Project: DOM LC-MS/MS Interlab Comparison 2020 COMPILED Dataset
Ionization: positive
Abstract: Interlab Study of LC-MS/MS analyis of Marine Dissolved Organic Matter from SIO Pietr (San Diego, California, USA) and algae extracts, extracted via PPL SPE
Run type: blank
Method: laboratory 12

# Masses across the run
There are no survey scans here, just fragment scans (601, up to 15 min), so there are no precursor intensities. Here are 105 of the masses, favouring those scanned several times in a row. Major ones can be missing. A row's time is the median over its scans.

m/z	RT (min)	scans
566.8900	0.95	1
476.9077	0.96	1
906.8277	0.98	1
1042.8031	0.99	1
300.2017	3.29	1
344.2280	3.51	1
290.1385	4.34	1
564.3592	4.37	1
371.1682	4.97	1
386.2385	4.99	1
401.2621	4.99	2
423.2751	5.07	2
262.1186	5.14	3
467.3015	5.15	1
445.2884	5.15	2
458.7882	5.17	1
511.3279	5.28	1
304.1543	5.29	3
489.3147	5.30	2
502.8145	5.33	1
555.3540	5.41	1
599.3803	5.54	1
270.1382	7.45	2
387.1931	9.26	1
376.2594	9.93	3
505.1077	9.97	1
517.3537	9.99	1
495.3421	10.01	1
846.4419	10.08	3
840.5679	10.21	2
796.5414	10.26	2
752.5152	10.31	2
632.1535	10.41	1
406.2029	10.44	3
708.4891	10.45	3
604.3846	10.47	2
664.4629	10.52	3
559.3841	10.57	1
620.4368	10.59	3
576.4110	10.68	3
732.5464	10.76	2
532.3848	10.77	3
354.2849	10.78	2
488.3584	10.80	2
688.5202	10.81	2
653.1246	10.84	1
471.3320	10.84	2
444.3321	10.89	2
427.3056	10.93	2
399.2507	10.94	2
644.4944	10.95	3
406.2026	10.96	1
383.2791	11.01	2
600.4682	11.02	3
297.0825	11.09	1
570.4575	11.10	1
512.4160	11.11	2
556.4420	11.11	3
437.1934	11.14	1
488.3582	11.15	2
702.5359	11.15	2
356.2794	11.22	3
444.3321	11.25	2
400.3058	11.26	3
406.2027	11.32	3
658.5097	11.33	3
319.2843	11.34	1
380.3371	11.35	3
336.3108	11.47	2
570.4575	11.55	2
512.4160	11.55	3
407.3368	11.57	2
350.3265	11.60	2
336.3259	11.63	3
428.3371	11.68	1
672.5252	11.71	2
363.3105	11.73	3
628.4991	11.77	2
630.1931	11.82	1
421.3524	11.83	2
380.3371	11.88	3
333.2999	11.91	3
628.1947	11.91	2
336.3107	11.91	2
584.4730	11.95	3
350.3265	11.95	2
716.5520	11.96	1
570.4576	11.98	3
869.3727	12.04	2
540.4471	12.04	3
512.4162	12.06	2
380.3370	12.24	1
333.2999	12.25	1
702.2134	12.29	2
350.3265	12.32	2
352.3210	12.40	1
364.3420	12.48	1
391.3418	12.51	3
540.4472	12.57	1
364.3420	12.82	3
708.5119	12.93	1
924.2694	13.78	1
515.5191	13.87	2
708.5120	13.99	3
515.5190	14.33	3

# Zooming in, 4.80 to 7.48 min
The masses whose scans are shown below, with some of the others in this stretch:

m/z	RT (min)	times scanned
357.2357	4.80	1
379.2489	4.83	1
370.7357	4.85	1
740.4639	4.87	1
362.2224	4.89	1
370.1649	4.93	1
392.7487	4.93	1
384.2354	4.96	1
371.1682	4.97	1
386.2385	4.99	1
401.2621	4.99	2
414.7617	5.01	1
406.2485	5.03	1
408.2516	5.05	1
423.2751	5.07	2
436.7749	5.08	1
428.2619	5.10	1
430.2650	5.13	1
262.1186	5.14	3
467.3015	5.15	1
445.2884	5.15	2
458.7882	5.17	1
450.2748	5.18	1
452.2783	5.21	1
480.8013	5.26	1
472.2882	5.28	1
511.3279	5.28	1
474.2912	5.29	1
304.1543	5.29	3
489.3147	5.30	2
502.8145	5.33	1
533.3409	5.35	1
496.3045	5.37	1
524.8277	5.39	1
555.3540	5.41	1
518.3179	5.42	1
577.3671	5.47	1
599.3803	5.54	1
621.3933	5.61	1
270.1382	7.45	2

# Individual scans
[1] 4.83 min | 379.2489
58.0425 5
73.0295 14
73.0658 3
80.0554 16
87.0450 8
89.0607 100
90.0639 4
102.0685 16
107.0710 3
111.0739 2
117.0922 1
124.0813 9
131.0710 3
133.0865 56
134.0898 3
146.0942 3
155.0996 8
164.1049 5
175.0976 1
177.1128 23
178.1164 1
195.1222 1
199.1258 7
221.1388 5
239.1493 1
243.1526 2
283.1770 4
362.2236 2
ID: Ion formula probably C22H35O5+.
Peak formulas, by exact mass: 87.0450 = C4H7O2+; 73.0295 = C3H5O2+

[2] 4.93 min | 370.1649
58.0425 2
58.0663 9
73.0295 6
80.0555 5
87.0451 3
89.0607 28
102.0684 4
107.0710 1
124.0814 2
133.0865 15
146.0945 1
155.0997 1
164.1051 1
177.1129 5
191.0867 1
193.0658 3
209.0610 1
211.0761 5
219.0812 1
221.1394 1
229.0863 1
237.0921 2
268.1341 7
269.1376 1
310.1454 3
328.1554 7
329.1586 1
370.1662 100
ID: Diacetylmorphine (Heroin), CC(=O)Oc1ccc2c3c1OC1C(OC(C)=O)C=CC4C(C2)N(C)CCC341 or a close isomer (C21H23NO5, [M+H]+).
Peak formulas, by exact mass: 370.1662 = C21H24NO5+ (precursor); 328.1554 = C19H22NO4+ loss of C2H2O; 310.1454 = C19H20NO3+ loss of C2H4O2; 268.1341 = C17H18NO2+; 237.0921 = C16H13O2+; 219.0812 = C16H11O+; 211.0761 = C14H11O2+; 193.0658 = C14H9O+; 87.0451 = C4H7O2+; 73.0295 = C3H5O2+; 58.0663 = C3H8N+
Candidates for C21H23NO5 [M+H]+, with the chance of each: 0.24 Diacetylmorphine (Heroin), CC(=O)Oc1ccc2c3c1OC1C(OC(C)=O)C=CC4C(C2)N(C)CCC341; 0.76 not listed

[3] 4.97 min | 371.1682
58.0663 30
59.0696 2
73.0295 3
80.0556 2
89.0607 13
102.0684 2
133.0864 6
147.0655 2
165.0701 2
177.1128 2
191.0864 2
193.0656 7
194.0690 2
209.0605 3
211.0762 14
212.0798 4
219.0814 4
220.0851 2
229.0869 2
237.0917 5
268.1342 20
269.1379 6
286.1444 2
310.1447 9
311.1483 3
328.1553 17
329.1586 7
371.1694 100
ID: Likely Diacetylmorphine (Heroin), CC(=O)Oc1ccc2c3c1OC1C(OC(C)=O)C=CC4C(C2)N(C)CCC341 or a close isomer (C21H23NO5, [M+H]+). What was isolated is the M+1 isotope of that ion.

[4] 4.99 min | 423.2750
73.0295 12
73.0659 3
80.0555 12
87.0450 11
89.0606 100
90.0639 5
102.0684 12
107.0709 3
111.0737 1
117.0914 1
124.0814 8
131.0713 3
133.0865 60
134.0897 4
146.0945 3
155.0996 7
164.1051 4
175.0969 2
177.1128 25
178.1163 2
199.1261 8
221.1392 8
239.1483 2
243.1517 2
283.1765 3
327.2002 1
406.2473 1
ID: Formula C24H38O6 ([M+H]+), rings plus double bonds: 6. No structure assigned.
Peak formulas, by exact mass: 87.0450 = C4H7O2+; 73.0295 = C3H5O2+

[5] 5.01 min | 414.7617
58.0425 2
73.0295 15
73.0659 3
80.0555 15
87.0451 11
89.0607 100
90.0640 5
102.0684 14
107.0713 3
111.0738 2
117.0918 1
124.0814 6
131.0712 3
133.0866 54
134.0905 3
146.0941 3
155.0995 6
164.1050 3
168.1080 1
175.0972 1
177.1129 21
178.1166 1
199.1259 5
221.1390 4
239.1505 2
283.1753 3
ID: Fragments with one fitting formula: 89.0607 C4H9O2+, 87.0451 C4H7O2+. Often a marker: 89.0607 (polyethylene glycol unit); isomers are possible.

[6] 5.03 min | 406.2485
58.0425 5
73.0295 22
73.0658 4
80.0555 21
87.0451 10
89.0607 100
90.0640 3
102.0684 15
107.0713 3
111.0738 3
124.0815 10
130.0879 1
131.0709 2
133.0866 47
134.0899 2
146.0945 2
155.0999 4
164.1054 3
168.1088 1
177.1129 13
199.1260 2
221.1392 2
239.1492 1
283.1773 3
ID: Fragments with one fitting formula: 89.0607 C4H9O2+, 87.0451 C4H7O2+. Often a marker: 89.0607 (polyethylene glycol unit); isomers are possible.

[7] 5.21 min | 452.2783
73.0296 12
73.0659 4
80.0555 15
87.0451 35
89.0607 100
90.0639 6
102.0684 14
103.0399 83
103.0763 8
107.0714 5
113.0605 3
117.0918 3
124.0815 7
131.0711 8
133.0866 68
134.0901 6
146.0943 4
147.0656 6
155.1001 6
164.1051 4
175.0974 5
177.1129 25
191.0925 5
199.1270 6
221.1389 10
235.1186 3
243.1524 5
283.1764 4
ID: Fragments with one fitting formula: 131.0711 C6H11O3+, 107.0714 C4H11O3+, 103.0763 C5H11O2+, 103.0399 C4H7O3+, 89.0607 C4H9O2+, 87.0451 C4H7O2+. Often a marker: 89.0607 (polyethylene glycol unit); isomers are possible. Ranked ion formulas (unconfirmed): C21H43NO7P+, score 0.11.

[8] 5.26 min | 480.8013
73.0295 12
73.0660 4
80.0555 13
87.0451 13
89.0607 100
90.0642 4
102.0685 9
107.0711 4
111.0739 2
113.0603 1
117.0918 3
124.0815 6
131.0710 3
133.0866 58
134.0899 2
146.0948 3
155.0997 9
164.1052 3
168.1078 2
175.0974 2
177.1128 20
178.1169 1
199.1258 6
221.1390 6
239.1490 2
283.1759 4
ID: Fragments with one fitting formula: 89.0607 C4H9O2+, 87.0451 C4H7O2+. Often a marker: 89.0607 (polyethylene glycol unit); isomers are possible.

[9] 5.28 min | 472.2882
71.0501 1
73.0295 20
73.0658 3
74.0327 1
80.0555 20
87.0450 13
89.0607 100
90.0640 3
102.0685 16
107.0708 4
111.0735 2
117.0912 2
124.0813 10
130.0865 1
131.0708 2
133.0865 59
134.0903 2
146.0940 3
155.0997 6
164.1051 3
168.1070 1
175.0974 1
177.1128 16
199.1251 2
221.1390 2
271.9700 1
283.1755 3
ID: Fragments with one fitting formula: 89.0607 C4H9O2+, 87.0450 C4H7O2+. Often a marker: 89.0607 (polyethylene glycol unit); isomers are possible.

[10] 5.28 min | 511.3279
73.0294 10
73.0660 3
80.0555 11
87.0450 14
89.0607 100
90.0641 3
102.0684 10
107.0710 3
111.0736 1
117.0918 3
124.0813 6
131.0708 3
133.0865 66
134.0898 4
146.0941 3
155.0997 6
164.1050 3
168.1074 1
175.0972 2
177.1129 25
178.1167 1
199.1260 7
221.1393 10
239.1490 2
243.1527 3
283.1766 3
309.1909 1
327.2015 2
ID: Fragments with one fitting formula: 89.0607 C4H9O2+, 87.0450 C4H7O2+, 73.0294 C3H5O2+. Often a marker: 89.0607 (polyethylene glycol unit); isomers are possible. Ranked ion formulas (unconfirmed): C28H47O8+, score 0.15.

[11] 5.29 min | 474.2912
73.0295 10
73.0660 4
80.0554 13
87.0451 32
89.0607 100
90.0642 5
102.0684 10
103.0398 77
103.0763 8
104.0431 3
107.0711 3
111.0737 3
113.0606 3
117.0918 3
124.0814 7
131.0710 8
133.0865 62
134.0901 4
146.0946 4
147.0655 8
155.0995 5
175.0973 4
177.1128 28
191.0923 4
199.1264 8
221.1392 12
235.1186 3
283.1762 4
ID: C20H44NO11+; most likely C20H40O11 as [M+NH4]+. No structure assigned.
Peak formulas, by exact mass: 221.1392 = C10H21O5+; 147.0655 = C6H11O4+; 131.0710 = C6H11O3+; 103.0763 = C5H11O2+; 103.0398 = C4H7O3+; 89.0607 = C4H9O2+; 87.0451 = C4H7O2+; 73.0660 = C4H9O+; 73.0295 = C3H5O2+
Candidates for C20H40O11 [M+NH4]+, with the chance of each: 0.19 CCOC(=O)COCCOCCOCCOCCOCCOCCOCCOCCO (in silico); 0.81 not listed

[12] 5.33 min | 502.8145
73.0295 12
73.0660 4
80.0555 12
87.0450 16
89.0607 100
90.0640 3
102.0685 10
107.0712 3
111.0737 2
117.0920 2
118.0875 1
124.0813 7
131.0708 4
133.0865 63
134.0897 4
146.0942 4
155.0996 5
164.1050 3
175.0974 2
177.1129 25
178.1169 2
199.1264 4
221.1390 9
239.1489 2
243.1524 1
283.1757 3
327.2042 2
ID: Fragments with one fitting formula: 89.0607 C4H9O2+, 87.0450 C4H7O2+, 73.0295 C3H5O2+. Often a marker: 89.0607 (polyethylene glycol unit); isomers are possible.

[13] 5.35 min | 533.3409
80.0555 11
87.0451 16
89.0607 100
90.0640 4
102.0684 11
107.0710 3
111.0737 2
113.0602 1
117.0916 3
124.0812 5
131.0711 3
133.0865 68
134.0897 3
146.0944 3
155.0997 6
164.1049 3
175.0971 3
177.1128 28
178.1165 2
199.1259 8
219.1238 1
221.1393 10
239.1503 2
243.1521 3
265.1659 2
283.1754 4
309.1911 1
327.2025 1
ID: Fragments with one fitting formula: 89.0607 C4H9O2+, 87.0451 C4H7O2+. Often a marker: 89.0607 (polyethylene glycol unit); isomers are possible.

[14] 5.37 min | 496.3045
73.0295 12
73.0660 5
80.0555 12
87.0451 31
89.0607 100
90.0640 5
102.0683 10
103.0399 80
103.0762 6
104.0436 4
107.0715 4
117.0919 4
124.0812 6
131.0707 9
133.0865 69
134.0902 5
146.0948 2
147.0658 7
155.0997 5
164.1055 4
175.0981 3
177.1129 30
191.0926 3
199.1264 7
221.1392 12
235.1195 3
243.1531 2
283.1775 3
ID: Fragments with one fitting formula: 131.0707 C6H11O3+, 103.0762 C5H11O2+, 103.0399 C4H7O3+, 89.0607 C4H9O2+, 87.0451 C4H7O2+, 73.0295 C3H5O2+. Often a marker: 89.0607 (polyethylene glycol unit); isomers are possible. Ranked ion formulas (unconfirmed): C23H47NO8P+, score 0.25.

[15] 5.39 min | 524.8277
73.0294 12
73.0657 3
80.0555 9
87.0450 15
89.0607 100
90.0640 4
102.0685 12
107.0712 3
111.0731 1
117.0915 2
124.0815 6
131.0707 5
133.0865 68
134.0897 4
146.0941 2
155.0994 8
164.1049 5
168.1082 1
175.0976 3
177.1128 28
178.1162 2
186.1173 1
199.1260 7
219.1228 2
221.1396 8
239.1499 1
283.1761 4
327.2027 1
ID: Fragments with one fitting formula: 89.0607 C4H9O2+, 87.0450 C4H7O2+, 73.0294 C3H5O2+. Often a marker: 89.0607 (polyethylene glycol unit); isomers are possible.

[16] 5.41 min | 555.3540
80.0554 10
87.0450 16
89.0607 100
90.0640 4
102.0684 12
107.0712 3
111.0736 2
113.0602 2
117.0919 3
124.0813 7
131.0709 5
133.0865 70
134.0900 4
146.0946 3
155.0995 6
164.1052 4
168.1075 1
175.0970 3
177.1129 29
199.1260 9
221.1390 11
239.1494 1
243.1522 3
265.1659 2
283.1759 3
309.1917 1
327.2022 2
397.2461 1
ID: Fragments with one fitting formula: 89.0607 C4H9O2+, 87.0450 C4H7O2+. Often a marker: 89.0607 (polyethylene glycol unit); isomers are possible.

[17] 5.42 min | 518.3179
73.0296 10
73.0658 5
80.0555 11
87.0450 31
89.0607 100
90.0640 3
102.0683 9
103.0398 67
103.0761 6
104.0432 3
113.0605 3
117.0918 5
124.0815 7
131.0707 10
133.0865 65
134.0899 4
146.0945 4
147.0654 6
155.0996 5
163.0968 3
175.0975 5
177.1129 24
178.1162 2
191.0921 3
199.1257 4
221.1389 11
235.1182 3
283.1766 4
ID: C22H48NO12+; most likely C22H44O12 as [M+NH4]+. No structure assigned. Likely class: Carboxylic acids and derivatives.
Peak formulas, by exact mass: 221.1389 = C10H21O5+; 175.0975 = C8H15O4+; 147.0654 = C6H11O4+; 131.0707 = C6H11O3+; 117.0918 = C6H13O2+; 103.0761 = C5H11O2+; 103.0398 = C4H7O3+; 89.0607 = C4H9O2+; 87.0450 = C4H7O2+; 73.0658 = C4H9O+; 73.0296 = C3H5O2+
Candidates for C22H44O12 [M+NH4]+, with the chance of each: 0.20 CCOC(=O)COCCOCCOCCOCCOCCOCCOCCOCCOCCO (in silico); 0.03 COC(=O)CCOCCOCCOCCOCCOCCOCCOCCOCCOCCO; 0.77 not listed

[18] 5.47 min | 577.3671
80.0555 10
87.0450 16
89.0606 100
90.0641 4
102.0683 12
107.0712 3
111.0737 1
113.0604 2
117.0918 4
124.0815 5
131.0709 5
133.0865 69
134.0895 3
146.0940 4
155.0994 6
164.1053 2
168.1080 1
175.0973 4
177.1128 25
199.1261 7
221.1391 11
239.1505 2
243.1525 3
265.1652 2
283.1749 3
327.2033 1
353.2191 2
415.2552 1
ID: Fragments with one fitting formula: 131.0709 C6H11O3+, 89.0606 C4H9O2+, 87.0450 C4H7O2+. Often a marker: 89.0606 (polyethylene glycol unit); isomers are possible.

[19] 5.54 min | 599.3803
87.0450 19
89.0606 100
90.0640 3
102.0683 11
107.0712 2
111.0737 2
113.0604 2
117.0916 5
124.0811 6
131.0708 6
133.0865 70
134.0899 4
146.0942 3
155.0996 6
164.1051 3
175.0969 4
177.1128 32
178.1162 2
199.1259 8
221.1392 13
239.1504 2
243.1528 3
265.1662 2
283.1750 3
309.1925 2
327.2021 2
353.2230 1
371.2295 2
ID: Fragments with one fitting formula: 131.0708 C6H11O3+, 117.0916 C6H13O2+, 89.0606 C4H9O2+, 87.0450 C4H7O2+. Often a marker: 89.0606 (polyethylene glycol unit); isomers are possible.

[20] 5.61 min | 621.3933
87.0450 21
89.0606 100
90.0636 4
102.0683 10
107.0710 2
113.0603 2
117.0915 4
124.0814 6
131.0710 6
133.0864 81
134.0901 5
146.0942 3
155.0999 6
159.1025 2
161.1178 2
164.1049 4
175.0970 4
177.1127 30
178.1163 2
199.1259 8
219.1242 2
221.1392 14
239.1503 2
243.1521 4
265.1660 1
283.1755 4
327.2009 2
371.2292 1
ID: Fragments with one fitting formula: 131.0710 C6H11O3+, 89.0606 C4H9O2+, 87.0450 C4H7O2+. Often a marker: 89.0606 (polyethylene glycol unit); isomers are possible.

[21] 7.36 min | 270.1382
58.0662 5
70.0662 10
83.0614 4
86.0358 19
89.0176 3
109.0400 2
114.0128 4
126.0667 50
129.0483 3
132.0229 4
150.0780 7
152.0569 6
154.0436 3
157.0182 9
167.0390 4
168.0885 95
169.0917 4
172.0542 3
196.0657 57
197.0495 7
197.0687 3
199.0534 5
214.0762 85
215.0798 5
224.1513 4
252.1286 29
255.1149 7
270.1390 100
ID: C11H20N5OS+; most likely C11H19N5OS as [M+H]+. No structure assigned. Likely class: Triazines.
Peak formulas, by exact mass: 270.1390 = C11H20N5OS+ (precursor); 252.1286 = C11H18N5S+ loss of H2O; 224.1513 = C10H18N5O+ loss of CH2S; 214.0762 = C7H12N5OS+ loss of C4H8; 196.0657 = C7H10N5S+ loss of C4H10O; 168.0885 = C6H10N5O+; 167.0390 = C6H7N4S+; 157.0182 = C4H5N4OS+; 152.0569 = C5H6N5O+; 150.0780 = C6H8N5+; 132.0229 = C3H6N3OS+; 126.0667 = C5H8N3O+; 114.0128 = C3H4N3S+; 83.0614 = C4H7N2+; 70.0662 = C4H8N+; 58.0662 = C3H8N+
Candidates for C11H19N5OS [M+H]+, with the chance of each: 0.40 CS(=O)c1nc(NC2CC2)nc(NC(C)(C)C)n1; 0.60 not listed

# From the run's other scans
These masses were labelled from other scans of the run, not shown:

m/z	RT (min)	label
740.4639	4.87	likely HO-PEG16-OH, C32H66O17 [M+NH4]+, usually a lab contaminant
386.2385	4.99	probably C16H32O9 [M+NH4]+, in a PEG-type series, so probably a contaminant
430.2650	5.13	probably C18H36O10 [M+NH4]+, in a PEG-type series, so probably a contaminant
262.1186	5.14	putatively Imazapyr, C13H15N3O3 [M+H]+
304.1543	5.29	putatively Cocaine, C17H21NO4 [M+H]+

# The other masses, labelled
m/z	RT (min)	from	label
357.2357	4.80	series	probably a PEG-type polymer or detergent, one of a series with steps of C2H4O
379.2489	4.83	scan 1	tentatively C22H35O5+, in a PEG-type series, so probably a contaminant
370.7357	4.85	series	probably a PEG-type polymer or detergent, one of a series with steps of C2H4O
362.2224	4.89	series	probably a PEG-type polymer or detergent, one of a series with steps of C2H4O
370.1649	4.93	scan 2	Diacetylmorphine (Heroin) or an isomer, C21H23NO5 [M+H]+
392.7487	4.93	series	probably a PEG-type polymer or detergent, one of a series with steps of C2H4O
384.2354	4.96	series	probably a PEG-type polymer or detergent, one of a series with steps of C2H4O
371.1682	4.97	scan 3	perhaps an isotope peak of C21H24NO5+
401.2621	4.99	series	probably a PEG-type polymer or detergent, one of a series with steps of C2H4O
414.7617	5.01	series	probably a PEG-type polymer or detergent, one of a series with steps of C2H4O
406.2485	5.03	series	probably a PEG-type polymer or detergent, one of a series with steps of C2H4O
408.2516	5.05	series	probably a PEG-type polymer or detergent, one of a series with steps of C2H4O
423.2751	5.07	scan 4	probably C24H38O6 [M+H]+, in a PEG-type series, so probably a contaminant
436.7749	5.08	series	probably a PEG-type polymer or detergent, one of a series with steps of C2H4O
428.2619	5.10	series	probably a PEG-type polymer or detergent, one of a series with steps of C2H4O
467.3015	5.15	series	probably a PEG-type polymer or detergent, one of a series with steps of C2H4O
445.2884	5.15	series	probably a PEG-type polymer or detergent, one of a series with steps of C2H4O
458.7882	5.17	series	probably a PEG-type polymer or detergent, one of a series with steps of C2H4O
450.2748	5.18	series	probably a PEG-type polymer or detergent, one of a series with steps of C2H4O
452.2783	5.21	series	probably a PEG-type polymer or detergent, one of a series with steps of C2H4O
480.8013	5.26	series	probably a PEG-type polymer or detergent, one of a series with steps of C2H4O
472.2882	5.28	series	probably a PEG-type polymer or detergent, one of a series with steps of C2H4O
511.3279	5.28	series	probably a PEG-type polymer or detergent, one of a series with steps of C2H4O
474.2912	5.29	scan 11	probably C20H40O11 [M+NH4]+, in a PEG-type series, so probably a contaminant
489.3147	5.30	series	probably a PEG-type polymer or detergent, one of a series with steps of C2H4O
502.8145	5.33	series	probably a PEG-type polymer or detergent, one of a series with steps of C2H4O
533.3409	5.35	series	probably a PEG-type polymer or detergent, one of a series with steps of C2H4O
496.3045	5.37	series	probably a PEG-type polymer or detergent, one of a series with steps of C2H4O
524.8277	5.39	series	probably a PEG-type polymer or detergent, one of a series with steps of C2H4O
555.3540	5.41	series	probably a PEG-type polymer or detergent, one of a series with steps of C2H4O
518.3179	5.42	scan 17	probably C22H44O12 [M+NH4]+, in a PEG-type series, so probably a contaminant
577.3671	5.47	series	probably a PEG-type polymer or detergent, one of a series with steps of C2H4O
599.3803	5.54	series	probably a PEG-type polymer or detergent, one of a series with steps of C2H4O
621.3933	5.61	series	probably a PEG-type polymer or detergent, one of a series with steps of C2H4O
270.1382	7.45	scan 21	probably C11H19N5OS [M+H]+